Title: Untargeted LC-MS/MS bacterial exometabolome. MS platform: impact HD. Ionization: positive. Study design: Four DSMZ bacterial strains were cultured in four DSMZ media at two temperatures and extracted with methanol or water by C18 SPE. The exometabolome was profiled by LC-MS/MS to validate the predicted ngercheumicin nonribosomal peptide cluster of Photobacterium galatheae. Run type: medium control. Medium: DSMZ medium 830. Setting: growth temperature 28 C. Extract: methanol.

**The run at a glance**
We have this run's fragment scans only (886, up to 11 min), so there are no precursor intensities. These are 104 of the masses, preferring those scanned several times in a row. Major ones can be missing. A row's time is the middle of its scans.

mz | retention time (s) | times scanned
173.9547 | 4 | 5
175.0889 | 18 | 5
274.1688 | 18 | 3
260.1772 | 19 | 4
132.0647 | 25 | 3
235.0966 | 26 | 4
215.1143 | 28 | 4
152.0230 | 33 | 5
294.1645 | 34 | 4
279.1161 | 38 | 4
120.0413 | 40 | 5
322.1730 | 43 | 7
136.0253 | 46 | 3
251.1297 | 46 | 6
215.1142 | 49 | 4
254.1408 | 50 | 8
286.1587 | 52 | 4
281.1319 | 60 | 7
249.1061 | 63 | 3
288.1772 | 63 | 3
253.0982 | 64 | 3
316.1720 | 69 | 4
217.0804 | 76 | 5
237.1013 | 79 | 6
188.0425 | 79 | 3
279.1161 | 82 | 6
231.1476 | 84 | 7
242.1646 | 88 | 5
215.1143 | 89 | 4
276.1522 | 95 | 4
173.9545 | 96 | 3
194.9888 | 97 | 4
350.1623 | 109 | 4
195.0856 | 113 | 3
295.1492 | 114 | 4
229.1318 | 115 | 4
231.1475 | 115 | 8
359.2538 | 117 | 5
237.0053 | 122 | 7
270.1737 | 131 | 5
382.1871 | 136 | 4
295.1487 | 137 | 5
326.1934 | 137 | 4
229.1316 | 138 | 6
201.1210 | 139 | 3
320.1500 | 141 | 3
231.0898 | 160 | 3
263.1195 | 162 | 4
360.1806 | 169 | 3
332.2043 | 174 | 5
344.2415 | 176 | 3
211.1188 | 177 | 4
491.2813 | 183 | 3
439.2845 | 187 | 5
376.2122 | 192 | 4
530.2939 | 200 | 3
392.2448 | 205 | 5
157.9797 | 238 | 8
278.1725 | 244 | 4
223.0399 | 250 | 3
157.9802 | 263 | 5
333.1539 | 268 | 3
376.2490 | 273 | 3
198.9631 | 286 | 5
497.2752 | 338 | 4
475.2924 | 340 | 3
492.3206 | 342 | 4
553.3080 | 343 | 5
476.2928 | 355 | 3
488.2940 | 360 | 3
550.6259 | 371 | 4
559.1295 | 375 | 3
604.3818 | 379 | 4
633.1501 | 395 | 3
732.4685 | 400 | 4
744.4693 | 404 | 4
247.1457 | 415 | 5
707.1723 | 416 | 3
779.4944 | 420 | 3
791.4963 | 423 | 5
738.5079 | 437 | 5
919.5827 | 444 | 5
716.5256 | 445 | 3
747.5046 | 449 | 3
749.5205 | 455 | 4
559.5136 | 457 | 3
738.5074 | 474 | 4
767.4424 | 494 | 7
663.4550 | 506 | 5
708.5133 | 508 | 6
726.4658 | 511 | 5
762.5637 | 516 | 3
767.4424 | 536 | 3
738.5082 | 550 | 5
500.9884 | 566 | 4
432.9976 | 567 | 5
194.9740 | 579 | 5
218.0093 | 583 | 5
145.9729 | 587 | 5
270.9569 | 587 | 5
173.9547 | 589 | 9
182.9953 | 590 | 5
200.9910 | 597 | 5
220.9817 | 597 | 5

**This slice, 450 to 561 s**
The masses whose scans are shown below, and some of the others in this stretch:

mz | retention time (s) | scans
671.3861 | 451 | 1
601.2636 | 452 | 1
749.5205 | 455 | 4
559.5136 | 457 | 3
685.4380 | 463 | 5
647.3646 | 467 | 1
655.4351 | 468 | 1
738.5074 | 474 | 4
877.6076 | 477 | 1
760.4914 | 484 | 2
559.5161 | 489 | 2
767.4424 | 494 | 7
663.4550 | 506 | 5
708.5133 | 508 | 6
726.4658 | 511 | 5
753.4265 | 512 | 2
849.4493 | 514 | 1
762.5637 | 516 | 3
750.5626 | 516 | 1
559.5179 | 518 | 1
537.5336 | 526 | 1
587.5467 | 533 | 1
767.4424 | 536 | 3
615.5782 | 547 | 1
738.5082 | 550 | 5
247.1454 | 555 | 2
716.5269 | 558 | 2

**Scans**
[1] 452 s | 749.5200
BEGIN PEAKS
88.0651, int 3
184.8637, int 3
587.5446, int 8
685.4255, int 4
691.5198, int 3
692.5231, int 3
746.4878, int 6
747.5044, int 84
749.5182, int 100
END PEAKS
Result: Tentative formulas, best first: C41H74NaO10+ 0.09. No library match.

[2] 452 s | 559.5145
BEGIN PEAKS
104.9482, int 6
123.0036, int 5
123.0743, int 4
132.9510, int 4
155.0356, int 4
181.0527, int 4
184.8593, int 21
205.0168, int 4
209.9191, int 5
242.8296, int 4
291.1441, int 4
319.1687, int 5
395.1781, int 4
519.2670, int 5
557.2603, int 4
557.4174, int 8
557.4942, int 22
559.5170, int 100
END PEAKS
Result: Reads as inorganic or metal-containing ion. This scan alone may not settle the call. Confidence 0.78.

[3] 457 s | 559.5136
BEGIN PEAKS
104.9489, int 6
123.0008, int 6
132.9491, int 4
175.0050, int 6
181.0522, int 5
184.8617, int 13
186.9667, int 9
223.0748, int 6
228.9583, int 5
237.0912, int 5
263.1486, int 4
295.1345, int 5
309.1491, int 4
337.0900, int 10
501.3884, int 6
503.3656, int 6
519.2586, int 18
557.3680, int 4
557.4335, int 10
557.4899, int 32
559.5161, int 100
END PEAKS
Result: Reads as inorganic or metal-containing ion. This scan alone may not settle the call. Confidence 0.66.

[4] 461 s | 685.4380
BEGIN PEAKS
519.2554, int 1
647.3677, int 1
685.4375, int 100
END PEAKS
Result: Best ion formula, uncertain: C42H63NaO4P+. This ion alone may not settle the call.

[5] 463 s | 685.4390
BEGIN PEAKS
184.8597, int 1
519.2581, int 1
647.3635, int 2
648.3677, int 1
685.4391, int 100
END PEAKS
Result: Best ion formula, uncertain: C42H63NaO4P+. This ion alone may not settle the call.

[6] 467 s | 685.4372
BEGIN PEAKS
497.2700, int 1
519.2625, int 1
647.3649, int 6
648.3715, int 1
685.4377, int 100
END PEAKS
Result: Best ion formula, uncertain: C42H63NaO4P+. This ion alone may not settle the call.

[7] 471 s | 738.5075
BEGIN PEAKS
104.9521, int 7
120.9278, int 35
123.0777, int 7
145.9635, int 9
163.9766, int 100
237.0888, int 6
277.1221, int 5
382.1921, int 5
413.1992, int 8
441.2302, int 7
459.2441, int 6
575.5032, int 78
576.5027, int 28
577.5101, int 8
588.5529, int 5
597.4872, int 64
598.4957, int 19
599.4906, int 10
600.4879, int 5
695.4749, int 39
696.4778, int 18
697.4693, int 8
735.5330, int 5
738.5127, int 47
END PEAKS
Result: Level 3: PE 36:5 | C41H72NO8P | [M+H]+.
Fragment ions:
145.9635 C3HNO4P+
237.0888 C9H18O5P+
575.5032 C37H67O4+ (loss of C4H6NO4P)
597.4872 C39H65O4+ (loss of C2H8NO4P)
598.4957 C35H69NO4P+ (loss of C6H4O4)
738.5127 precursor

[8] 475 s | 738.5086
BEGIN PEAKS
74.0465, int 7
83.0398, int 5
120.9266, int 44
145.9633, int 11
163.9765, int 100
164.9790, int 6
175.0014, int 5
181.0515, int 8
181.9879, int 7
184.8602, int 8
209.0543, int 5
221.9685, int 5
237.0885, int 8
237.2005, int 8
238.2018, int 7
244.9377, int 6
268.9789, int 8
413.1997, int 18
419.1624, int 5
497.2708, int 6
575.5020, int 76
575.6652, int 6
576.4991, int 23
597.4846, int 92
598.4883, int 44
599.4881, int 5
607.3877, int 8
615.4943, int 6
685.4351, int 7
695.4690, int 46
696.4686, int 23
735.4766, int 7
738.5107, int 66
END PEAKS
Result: Best ion formula, uncertain: C41H73NO8P+. Confidence 0.57.
Fragment ions:
145.9633 C3HNO4P+
237.0885 C9H18O5P+
575.5020 C37H67O4+ (loss of C4H6NO4P)
576.4991 C36H66NO4+ (loss of C5H7O4P)
607.3877 C38H56O4P+
695.4690 C39H68O8P+ (loss of C2H5N)
738.5107 precursor

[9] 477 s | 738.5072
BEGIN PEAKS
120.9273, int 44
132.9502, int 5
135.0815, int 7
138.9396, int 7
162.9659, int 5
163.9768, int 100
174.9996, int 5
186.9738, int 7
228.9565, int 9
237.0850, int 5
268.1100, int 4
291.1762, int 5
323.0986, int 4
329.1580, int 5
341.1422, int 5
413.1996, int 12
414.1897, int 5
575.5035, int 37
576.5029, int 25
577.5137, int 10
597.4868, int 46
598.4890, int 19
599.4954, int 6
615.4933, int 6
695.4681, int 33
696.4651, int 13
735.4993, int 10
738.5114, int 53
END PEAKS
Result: Best ion formula, uncertain: C41H73NO8P+. Confidence 0.57.
Fragment ions:
135.0815 C9H11O+
174.9996 C2H8O7P+
291.1762 C21H23O+
575.5035 C37H67O4+ (loss of C4H6NO4P)
597.4868 C39H65O4+ (loss of C2H8NO4P)
695.4681 C39H68O8P+ (loss of C2H5N)
696.4651 C38H67NO8P+ (loss of C3H6)
738.5114 precursor

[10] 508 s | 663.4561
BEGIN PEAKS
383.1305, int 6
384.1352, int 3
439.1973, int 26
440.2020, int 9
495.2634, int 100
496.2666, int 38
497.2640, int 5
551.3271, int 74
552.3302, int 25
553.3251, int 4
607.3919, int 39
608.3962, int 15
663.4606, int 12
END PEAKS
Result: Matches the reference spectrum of Tris(2,4-di-tert-butylphenyl)phosphate. Formula C42H63O4P, ion [M+H]+, structure P(=O)(Oc1ccc(C(C)(C)C)cc1C(C)(C)C)(Oc1ccc(C(C)(C)C)cc1C(C)(C)C)Oc1ccc(C(C)(C)C)cc1C(C)(C)C.
Fragment ions:
495.2634 C30H40O4P+ (loss of C12H24)
551.3271 C34H48O4P+ (loss of C8H16)
607.3919 C38H56O4P+ (loss of C4H8)
663.4606 precursor

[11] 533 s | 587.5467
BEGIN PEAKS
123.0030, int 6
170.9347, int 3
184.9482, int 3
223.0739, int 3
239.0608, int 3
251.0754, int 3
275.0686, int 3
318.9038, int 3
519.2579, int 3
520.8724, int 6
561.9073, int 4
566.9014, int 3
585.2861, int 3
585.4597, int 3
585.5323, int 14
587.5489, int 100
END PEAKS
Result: Reads as inorganic or metal-containing ion. This scan alone may not settle the call. Confidence 0.72.

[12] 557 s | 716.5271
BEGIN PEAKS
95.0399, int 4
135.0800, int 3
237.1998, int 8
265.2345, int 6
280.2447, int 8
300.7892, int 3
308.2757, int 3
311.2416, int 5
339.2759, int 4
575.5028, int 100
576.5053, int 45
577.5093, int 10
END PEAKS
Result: Level 3: PE 34:2 | C39H74NO8P | [M+H]+.
Fragment ions:
575.5028 C37H67O4+ (loss of C2H8NO4P)

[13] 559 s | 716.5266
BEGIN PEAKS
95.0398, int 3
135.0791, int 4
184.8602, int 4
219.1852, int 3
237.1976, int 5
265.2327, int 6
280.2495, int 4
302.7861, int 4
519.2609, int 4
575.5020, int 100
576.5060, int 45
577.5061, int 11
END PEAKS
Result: Lipid: PE 34:2 (C39H74NO8P, [M+H]+).
Fragment ions:
135.0791 C9H11O+
575.5020 C37H67O4+ (loss of C2H8NO4P)

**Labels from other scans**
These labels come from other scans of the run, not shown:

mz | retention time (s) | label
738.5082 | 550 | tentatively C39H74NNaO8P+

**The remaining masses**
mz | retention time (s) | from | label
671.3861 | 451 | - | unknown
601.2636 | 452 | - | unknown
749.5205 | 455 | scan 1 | unknown
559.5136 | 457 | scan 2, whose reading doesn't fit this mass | unknown
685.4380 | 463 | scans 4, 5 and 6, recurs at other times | tentatively C42H63NaO4P+ (perhaps background, or a peak's tail)
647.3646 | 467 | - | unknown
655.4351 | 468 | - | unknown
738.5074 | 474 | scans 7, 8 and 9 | PE 36:5, C41H72NO8P [M+H]+
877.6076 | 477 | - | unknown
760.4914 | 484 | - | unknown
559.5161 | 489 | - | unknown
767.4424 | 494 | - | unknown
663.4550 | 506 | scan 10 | putatively Tris(2,4-di-tert-butylphenyl)phosphate, C42H63O4P [M+H]+, usually a lab contaminant
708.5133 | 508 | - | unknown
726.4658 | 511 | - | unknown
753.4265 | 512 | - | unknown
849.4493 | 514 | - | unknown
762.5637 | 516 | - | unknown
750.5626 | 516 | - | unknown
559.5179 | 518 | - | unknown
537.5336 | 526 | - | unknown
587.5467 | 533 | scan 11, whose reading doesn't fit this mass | unknown
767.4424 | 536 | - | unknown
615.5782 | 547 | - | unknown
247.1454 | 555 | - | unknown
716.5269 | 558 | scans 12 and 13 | PE 34:2, C39H74NO8P [M+H]+